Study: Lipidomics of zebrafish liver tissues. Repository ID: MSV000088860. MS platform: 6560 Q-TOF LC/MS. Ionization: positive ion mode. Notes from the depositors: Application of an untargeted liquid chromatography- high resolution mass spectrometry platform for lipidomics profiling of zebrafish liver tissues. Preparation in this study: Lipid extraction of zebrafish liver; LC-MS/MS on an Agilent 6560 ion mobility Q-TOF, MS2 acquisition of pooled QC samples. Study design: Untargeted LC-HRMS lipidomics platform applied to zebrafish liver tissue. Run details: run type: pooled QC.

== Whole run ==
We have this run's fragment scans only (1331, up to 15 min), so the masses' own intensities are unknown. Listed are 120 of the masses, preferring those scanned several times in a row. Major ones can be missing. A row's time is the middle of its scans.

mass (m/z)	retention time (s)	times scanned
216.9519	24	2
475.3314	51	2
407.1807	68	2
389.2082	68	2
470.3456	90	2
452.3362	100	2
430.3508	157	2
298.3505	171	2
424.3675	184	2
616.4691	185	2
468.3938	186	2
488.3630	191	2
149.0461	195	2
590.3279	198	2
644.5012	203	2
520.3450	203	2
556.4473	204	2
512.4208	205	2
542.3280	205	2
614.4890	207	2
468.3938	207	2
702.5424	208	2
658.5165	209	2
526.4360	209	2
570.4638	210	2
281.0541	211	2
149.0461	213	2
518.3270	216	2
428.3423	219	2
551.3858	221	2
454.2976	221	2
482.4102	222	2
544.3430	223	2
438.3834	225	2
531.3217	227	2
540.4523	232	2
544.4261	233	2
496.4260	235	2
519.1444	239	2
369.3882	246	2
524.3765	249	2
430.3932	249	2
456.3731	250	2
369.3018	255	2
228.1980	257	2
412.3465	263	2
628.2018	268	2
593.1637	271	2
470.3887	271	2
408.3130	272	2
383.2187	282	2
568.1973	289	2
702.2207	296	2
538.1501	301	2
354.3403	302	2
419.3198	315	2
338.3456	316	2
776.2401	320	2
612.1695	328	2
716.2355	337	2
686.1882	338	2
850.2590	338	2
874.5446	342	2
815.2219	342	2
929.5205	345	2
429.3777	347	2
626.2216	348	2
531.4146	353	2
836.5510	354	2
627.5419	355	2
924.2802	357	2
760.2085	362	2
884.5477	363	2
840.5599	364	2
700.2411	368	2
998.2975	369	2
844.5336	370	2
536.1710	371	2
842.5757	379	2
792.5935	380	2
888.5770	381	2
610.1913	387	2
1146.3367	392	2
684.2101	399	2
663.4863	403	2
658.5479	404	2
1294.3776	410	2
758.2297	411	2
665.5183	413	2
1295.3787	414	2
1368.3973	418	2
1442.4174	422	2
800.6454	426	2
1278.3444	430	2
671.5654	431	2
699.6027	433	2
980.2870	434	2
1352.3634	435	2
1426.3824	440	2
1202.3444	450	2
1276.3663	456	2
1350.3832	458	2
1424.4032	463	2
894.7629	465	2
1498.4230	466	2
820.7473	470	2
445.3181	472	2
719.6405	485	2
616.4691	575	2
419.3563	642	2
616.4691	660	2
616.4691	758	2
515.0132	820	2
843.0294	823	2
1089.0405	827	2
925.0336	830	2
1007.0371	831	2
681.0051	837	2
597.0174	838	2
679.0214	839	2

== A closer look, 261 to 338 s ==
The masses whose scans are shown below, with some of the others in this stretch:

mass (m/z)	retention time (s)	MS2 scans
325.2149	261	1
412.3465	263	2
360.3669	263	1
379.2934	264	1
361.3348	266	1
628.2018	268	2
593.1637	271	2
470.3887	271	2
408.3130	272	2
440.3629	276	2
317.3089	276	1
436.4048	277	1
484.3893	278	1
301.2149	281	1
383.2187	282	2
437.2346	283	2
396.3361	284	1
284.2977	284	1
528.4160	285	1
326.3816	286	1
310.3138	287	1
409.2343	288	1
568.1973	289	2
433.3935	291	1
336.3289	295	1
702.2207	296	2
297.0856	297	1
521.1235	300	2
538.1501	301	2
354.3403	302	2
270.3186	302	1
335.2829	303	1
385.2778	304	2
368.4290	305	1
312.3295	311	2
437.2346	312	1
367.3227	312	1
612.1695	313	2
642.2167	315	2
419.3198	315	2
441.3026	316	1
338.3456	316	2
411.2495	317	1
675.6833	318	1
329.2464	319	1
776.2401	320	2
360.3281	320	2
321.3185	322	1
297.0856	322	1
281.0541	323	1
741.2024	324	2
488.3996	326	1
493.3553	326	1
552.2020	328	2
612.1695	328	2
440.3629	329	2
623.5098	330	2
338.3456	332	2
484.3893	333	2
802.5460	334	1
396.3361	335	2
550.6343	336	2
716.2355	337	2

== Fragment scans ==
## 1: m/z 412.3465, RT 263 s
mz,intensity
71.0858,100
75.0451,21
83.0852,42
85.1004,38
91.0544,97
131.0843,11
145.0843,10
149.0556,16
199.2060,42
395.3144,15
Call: Ion formula probably C24H46NO4+. Estimated probability 0.74.
Annotated peaks:
  71.0858 = C5H11+
  83.0852 = C6H11+
  85.1004 = C6H13+
  91.0544 = C7H7+
  199.2060 = C13H27O+
  395.3144 = C24H43O4+

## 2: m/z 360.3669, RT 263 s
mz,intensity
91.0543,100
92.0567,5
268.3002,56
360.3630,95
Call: [M]+ of C25H46N: Cetalkonium, CCCCCCCCCCCCCCCC[N+](C)(C)Cc1ccccc1, or an isomer much like it. Estimated probability 0.96. Likely class: Benzene and substituted derivatives.
Annotated peaks:
  91.0543 = C7H7+
  268.3002 = C18H38N+
  360.3630 = precursor

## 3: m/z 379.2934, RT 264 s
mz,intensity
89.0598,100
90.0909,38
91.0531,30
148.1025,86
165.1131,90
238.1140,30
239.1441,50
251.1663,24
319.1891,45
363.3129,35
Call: By mass alone: 90.0909 C4H12NO+, 89.0598 C4H9O2+. No formula scored well. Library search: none.

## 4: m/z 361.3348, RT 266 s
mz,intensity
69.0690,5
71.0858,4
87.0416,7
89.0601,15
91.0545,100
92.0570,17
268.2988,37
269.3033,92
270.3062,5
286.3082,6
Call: Ion formula probably C21H45O4+. A better scan would help confirm this.

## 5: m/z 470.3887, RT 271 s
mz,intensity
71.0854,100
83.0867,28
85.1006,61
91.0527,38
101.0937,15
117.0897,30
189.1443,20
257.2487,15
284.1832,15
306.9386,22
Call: By mass alone: 85.1006 C6H13+, 71.0854 C5H11+. No formula scored well. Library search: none.

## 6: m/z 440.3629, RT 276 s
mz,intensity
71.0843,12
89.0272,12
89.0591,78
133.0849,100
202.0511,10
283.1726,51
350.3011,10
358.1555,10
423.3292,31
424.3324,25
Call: Ion formula probably C22H50NO7+. A better scan would help confirm this. Estimated probability 0.70.
Ranked candidates for C22H46O7 [M+NH4]+:
  CCCCCCCCCCOCCOCCOCCOCCOCCOCCO (0.27)
  CCCCCCC(CCC)OCCOCCOCCOCCOCCOCCO (0.04)
  not listed (0.69)
Annotated peaks:
  89.0591 = C4H9O2+
  133.0849 = C6H13O3+
  423.3292 = C22H47O7+

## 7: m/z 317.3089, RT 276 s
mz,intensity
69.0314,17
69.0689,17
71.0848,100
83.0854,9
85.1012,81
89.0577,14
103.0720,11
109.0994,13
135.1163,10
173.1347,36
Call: By mass alone: 85.1012 C6H13+, 83.0854 C6H11+, 71.0848 C5H11+, 69.0689 C5H9+. No formula scored well. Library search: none.

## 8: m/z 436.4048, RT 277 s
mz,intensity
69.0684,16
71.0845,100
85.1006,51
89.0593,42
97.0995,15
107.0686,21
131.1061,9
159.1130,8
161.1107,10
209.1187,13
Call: Ion formula probably C24H54NO5+. A better scan would help confirm this. Estimated probability 0.72.
Ranked candidates for C24H50O5 [M+NH4]+:
  2-[2-[2-(2-hexadecoxyethoxy)ethoxy]ethoxy]ethanol, CCCCCCCCCCCCCCCCOCCOCCOCCOCCO (0.29)
  not listed (0.71)
Annotated peaks:
  71.0845 = C5H11+
  85.1006 = C6H13+
  131.1061 = C7H15O2+

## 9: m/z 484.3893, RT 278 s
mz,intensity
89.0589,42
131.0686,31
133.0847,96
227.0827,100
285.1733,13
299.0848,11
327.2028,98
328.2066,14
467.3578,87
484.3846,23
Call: Ion formula C24H54NO8+; adduct and structure open. Estimated probability 1.00. Likely class: Organooxygen compounds.
Annotated peaks:
  89.0589 = C4H9O2+
  133.0847 = C6H13O3+
  327.2028 = C14H31O8+
  467.3578 = C24H51O8+
  484.3846 = precursor

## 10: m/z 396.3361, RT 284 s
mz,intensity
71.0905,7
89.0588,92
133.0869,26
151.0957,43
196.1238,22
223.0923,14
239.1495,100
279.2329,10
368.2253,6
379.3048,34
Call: Tentatively 2-[2-[2-[2-(2-decoxyethoxy)ethoxy]ethoxy]ethoxy]ethanol, CCCCCCCCCCOCCOCCOCCOCCOCCO or a related isomer (C20H42O6, [M+NH4]+). Estimated probability 0.52. Likely class: Organooxygen compounds.
Ranked candidates for C20H42O6 [M+NH4]+:
  2-[2-[2-[2-(2-decoxyethoxy)ethoxy]ethoxy]ethoxy]ethanol, CCCCCCCCCCOCCOCCOCCOCCOCCO (0.33)
  CCCCC(C)CCCCOCCOCCOCCOCCOCCO (0.06)
  CCCCCC(CCC)COCCOCCOCCOCCOCCO (0.04)
  not listed (0.57)
Annotated peaks:
  89.0588 = C4H9O2+
  151.0957 = C6H15O4+
  239.1495 = C10H23O6+
  279.2329 = C18H31O2+
  379.3048 = C20H43O6+

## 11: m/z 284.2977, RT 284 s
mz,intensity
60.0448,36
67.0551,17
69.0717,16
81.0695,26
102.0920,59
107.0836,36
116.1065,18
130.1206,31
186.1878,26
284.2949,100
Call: Ion C18H38NO+, likely [M+H]+ of C18H37NO; structure open. Estimated probability 0.85.
Ranked candidates for C18H37NO [M+H]+:
  N-heptylundecanamide, CCCCCCCCCCC(=O)NCCCCCCC (0.12)
  N-tridecylpentanamide, CCCCCCCCCCCCCNC(=O)CCCC (0.08)
  Dodecanamide, N-hexyl-, CCCCCCCCCCCC(=O)NCCCCCC (0.08)
  N-hexadecylacetamide, CCCCCCCCCCCCCCCCNC(C)=O (0.04)
  not listed (0.68)
Annotated peaks:
  60.0448 = C2H6NO+
  67.0551 = C5H7+
  81.0695 = C6H9+
  102.0920 = C5H12NO+
  116.1065 = C6H14NO+
  284.2949 = precursor

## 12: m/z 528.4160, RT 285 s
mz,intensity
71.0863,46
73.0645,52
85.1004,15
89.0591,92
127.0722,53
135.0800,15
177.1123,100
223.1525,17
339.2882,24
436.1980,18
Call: Tentatively CCCCCCCCCCOCCOCCOCCOCCOCCOCCOCCOCCO or a related isomer (C26H54O9, [M+NH4]+). Estimated probability 0.59.
Annotated peaks:
  71.0863 = C5H11+
  73.0645 = C4H9O+
  85.1004 = C6H13+
  89.0591 = C4H9O2+
  135.0800 = C9H11O+
  177.1123 = C8H17O4+
  223.1525 = C10H23O5+

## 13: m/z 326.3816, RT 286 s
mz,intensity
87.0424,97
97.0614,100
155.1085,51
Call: Ion formula probably C22H48N+.

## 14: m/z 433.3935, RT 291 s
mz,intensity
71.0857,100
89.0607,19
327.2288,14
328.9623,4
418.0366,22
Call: By mass alone: 89.0607 C4H9O2+, 71.0857 C5H11+. Candidate ion formulas, none certain: C25H53O5+ 0.14. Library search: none.

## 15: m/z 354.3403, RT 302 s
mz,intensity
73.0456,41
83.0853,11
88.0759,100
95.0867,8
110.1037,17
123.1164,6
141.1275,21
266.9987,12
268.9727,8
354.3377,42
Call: Ion C22H44NO2+, likely [M+H]+ of C22H43NO2; structure open. Estimated probability 0.75.
Annotated peaks:
  83.0853 = C6H11+
  88.0759 = C4H10NO+
  123.1164 = C9H15+
  141.1275 = C9H17O+
  354.3377 = precursor

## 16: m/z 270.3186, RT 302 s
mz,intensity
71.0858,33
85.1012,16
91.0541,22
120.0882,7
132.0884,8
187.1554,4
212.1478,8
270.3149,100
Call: Ion formula C18H40N+; adduct and structure open. Estimated probability 1.00. Likely class: Organonitrogen compounds.
Annotated peaks:
  71.0858 = C5H11+
  85.1012 = C6H13+
  270.3149 = precursor

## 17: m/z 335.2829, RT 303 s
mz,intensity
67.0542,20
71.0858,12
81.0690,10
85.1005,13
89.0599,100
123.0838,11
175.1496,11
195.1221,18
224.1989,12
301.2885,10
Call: Ion formula probably C18H39O5+. Estimated probability 0.55.
Ranked candidates for C18H38O5 [M+H]+:
  2-[2-[2-(2-decoxyethoxy)ethoxy]ethoxy]ethanol, CCCCCCCCCCOCCOCCOCCOCCO (0.19)
  not listed (0.81)
Annotated peaks:
  67.0542 = C5H7+
  71.0858 = C5H11+
  81.0690 = C6H9+
  85.1005 = C6H13+
  195.1221 = C8H19O5+

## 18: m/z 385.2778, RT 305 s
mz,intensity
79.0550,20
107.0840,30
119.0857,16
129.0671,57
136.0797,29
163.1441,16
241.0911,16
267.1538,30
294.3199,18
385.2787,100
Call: By mass alone: 119.0857 C9H11+, 79.0550 C6H7+. No formula scored well. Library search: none.

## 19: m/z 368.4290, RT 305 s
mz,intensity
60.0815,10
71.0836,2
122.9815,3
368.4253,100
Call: Ion formula probably C25H54N+. Estimated probability 0.88. Likely class: Organonitrogen compounds.
Annotated peaks:
  60.0815 = C3H10N+
  368.4253 = precursor

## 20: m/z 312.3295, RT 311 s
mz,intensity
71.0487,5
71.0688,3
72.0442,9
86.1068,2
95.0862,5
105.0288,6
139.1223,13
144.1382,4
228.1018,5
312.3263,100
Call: By mass alone: 95.0862 C7H11+, 72.0442 C3H6NO+. No formula scored well. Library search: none.

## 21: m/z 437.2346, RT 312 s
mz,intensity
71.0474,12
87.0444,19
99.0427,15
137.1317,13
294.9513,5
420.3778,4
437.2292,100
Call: By mass alone: 137.1317 C10H17+, 87.0444 C4H7O2+. No formula scored well. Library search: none.

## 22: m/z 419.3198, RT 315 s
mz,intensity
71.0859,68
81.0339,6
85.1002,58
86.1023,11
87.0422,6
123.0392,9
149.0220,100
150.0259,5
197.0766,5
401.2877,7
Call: Ion formula C26H43O4+; adduct and structure open. Estimated probability 0.96. Likely class: Benzene and substituted derivatives. A better scan would help confirm this.
Annotated peaks:
  71.0859 = C5H11+
  81.0339 = C5H5O+
  85.1002 = C6H13+

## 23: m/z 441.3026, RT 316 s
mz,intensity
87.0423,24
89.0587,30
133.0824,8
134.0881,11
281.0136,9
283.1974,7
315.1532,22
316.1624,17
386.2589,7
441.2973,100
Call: Ion formula C26H42NaO4+; adduct and structure open. This ion alone may not settle the call.

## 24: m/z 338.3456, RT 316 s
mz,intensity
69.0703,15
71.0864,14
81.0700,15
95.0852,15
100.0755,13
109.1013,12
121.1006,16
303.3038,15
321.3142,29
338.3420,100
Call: Ion formula C22H44NO+; adduct and structure open. Estimated probability 1.00. Likely class: Fatty Acyls.
Annotated peaks:
  69.0703 = C5H9+
  71.0864 = C5H11+
  81.0700 = C6H9+
  95.0852 = C7H11+
  100.0755 = C5H10NO+
  109.1013 = C8H13+
  121.1006 = C9H13+
  303.3038 = C22H39+
  321.3142 = C22H41O+
  338.3420 = precursor

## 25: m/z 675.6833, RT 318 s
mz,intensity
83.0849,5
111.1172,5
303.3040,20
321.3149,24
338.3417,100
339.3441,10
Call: Ion formula C44H87N2O2+; adduct and structure open. Estimated probability 0.99. Likely class: Fatty Acyls.
Annotated peaks:
  83.0849 = C6H11+
  111.1172 = C8H15+
  303.3040 = C22H39+
  321.3149 = C22H41O+
  338.3417 = C22H44NO+

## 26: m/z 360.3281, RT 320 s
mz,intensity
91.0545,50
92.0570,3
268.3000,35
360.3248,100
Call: Tentatively the lipid FA 22:1 amide (C22H43NO, [M+Na]+). This ion alone may not settle the call. Estimated probability 0.70.
Annotated peaks:
  91.0545 = C7H7+
  268.3000 = C18H38N+
  360.3248 = precursor

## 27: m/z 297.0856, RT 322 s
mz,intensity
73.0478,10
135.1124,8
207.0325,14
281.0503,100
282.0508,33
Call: Likely siloxane background ion. Estimated probability 0.63.

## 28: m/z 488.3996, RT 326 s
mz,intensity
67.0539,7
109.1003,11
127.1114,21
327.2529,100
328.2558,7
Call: Ion formula probably C27H54NO6+.
Annotated peaks:
  67.0539 = C5H7+
  109.1003 = C8H13+
  127.1114 = C8H15O+
  327.2529 = C19H35O4+

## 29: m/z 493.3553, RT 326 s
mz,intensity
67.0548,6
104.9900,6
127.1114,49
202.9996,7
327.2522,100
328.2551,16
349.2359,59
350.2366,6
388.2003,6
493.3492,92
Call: Ion formula probably C27H50NaO6+.
Annotated peaks:
  67.0548 = C5H7+
  127.1114 = C8H15O+
  349.2359 = C19H34NaO4+
  493.3492 = precursor

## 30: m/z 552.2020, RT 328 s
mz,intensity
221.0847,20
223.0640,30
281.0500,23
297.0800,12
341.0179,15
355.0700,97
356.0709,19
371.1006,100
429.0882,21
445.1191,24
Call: No formula scored well. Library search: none. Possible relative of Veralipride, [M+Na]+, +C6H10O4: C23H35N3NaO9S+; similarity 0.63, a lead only.

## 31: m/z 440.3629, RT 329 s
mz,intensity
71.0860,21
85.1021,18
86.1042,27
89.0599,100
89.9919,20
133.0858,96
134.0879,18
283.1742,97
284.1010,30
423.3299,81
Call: Tentatively CCCCCCCCCCOCCOCCOCCOCCOCCOCCO or a related isomer (C22H46O7, [M+NH4]+). Estimated probability 0.50. Likely class: Organooxygen compounds.
Ranked candidates for C22H46O7 [M+NH4]+:
  CCCCCCCCCCOCCOCCOCCOCCOCCOCCO (0.42)
  CCCCCCCCC(C)OCCOCCOCCOCCOCCOCCO (in silico) (0.05)
  CCCCCC(CCC)COCCOCCOCCOCCOCCOCCO (0.05)
  not listed (0.48)
Annotated peaks:
  71.0860 = C5H11+
  85.1021 = C6H13+
  89.0599 = C4H9O2+
  133.0858 = C6H13O3+
  283.1742 = C12H27O7+
  423.3299 = C22H47O7+

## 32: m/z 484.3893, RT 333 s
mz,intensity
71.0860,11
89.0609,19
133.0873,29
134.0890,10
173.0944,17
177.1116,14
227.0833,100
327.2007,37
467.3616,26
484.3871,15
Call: Ion formula C24H54NO8+; adduct and structure open. A better scan would help confirm this.

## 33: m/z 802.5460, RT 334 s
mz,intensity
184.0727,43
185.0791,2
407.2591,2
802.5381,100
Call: Fragments are those of a phosphatidylcholine. Mass fits PC 38:8, C46H76NO8P, as [M+H]+.
Annotated peaks:
  184.0727 = C5H15NO4P+
  407.2591 = C27H35O3+
  802.5381 = precursor

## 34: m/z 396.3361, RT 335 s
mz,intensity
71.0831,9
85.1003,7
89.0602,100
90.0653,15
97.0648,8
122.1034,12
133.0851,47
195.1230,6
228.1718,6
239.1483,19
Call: Ion C20H46NO6+, likely [M+NH4]+ of C20H42O6; structure open. Estimated probability 0.93. Likely class: Organooxygen compounds.
Ranked candidates for C20H42O6 [M+NH4]+:
  2-[2-[2-[2-(2-decoxyethoxy)ethoxy]ethoxy]ethoxy]ethanol, CCCCCCCCCCOCCOCCOCCOCCOCCO (0.14)
  CCCCCCCCC(C)OCCOCCOCCOCCOCCO (0.13)
  CCCCCCC(C)CCOCCOCCOCCOCCOCCO (0.04)
  CCCCCCCC(CC)OCCOCCOCCOCCOCCO (0.03)
  not listed (0.66)
Annotated peaks:
  85.1003 = C6H13+
  89.0602 = C4H9O2+
  97.0648 = C6H9O+
  133.0851 = C6H13O3+
  195.1230 = C8H19O5+
  239.1483 = C10H23O6+

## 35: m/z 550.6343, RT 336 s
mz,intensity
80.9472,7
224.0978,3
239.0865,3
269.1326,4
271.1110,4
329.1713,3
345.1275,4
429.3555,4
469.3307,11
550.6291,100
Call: Ion formula probably C38H80N+. A better scan would help confirm this.

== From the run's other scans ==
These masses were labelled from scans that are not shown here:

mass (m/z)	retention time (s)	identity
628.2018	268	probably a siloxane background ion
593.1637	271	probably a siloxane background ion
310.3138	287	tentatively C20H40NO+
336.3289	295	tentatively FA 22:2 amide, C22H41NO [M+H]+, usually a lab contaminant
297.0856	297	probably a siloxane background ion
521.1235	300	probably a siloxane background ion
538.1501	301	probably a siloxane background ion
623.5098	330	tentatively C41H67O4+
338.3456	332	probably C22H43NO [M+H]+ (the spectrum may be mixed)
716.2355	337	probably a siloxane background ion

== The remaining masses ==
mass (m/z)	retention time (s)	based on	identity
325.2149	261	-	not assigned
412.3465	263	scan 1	tentatively C24H46NO4+, in a PEG-type series, so probably a contaminant
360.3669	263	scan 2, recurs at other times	Cetalkonium or an isomer, C25H46N [M]+, usually a lab contaminant (perhaps background, or a peak's tail)
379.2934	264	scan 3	not assigned
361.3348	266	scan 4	tentatively C21H45O4+
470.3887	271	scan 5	not assigned
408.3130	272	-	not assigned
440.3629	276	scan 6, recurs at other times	tentatively C22H50NO7+ (perhaps background, or a peak's tail)
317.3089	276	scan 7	not assigned
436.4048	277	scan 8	tentatively C24H54NO5+
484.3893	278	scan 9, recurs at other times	C24H54NO8+ (perhaps background, or a peak's tail)
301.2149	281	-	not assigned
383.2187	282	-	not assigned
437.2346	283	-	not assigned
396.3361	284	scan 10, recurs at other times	tentatively 2-[2-[2-[2-(2-decoxyethoxy)ethoxy]ethoxy]ethoxy]ethanol or an isomer, C20H42O6 [M+NH4]+, usually a lab contaminant (perhaps background, or a peak's tail)
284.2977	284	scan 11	probably C18H37NO [M+H]+
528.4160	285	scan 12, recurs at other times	tentatively CCCCCCCCCCOCCOCCOCCOCCOCCOCCOCCOCCO or an isomer, C26H54O9 [M+NH4]+, usually a lab contaminant (perhaps background, or a peak's tail)
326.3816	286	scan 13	tentatively C22H48N+
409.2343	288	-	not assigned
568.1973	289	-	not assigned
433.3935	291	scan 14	not assigned
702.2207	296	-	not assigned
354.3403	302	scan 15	probably C22H43NO2 [M+H]+
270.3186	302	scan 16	C18H40N+
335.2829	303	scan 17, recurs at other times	tentatively C18H39O5+ (perhaps background, or a peak's tail)
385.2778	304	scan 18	not assigned
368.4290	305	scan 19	tentatively C25H54N+
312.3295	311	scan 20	not assigned
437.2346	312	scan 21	not assigned
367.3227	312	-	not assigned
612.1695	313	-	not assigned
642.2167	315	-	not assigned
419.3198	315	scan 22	probably C26H43O4+
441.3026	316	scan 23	probably C26H42NaO4+
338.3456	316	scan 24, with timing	probably [M+H]+ of the molecule that gives 360.3281 (tentatively FA 22:1 amide), usually a lab contaminant
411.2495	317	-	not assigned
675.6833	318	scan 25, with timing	probably [2M+H]+ of the molecule that gives 360.3281 (tentatively FA 22:1 amide), usually a lab contaminant
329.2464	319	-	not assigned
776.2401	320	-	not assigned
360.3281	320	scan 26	tentatively FA 22:1 amide, C22H43NO [M+Na]+, usually a lab contaminant
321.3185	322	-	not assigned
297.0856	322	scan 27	probably a siloxane background ion
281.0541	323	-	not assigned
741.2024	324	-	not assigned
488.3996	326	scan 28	tentatively C27H54NO6+
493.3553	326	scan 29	tentatively C27H50NaO6+
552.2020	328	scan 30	not assigned
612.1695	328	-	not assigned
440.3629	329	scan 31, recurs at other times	tentatively CCCCCCCCCCOCCOCCOCCOCCOCCOCCO or an isomer, C22H46O7 [M+NH4]+, usually a lab contaminant (perhaps background, or a peak's tail)
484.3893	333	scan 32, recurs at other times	probably C24H54NO8+ (perhaps background, or a peak's tail)
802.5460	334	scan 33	PC 38:8, C46H76NO8P [M+H]+
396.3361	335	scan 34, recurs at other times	probably C20H42O6 [M+NH4]+ (perhaps background, or a peak's tail)
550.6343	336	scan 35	tentatively C38H80N+

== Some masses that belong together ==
- At 320 s, 3 masses probably come from one molecule, tentatively FA 22:1 amide (C22H43NO), usually a lab contaminant: 360.3281 [M+Na]+, 338.3456 [M+H]+ and 675.6833 [2M+H]+.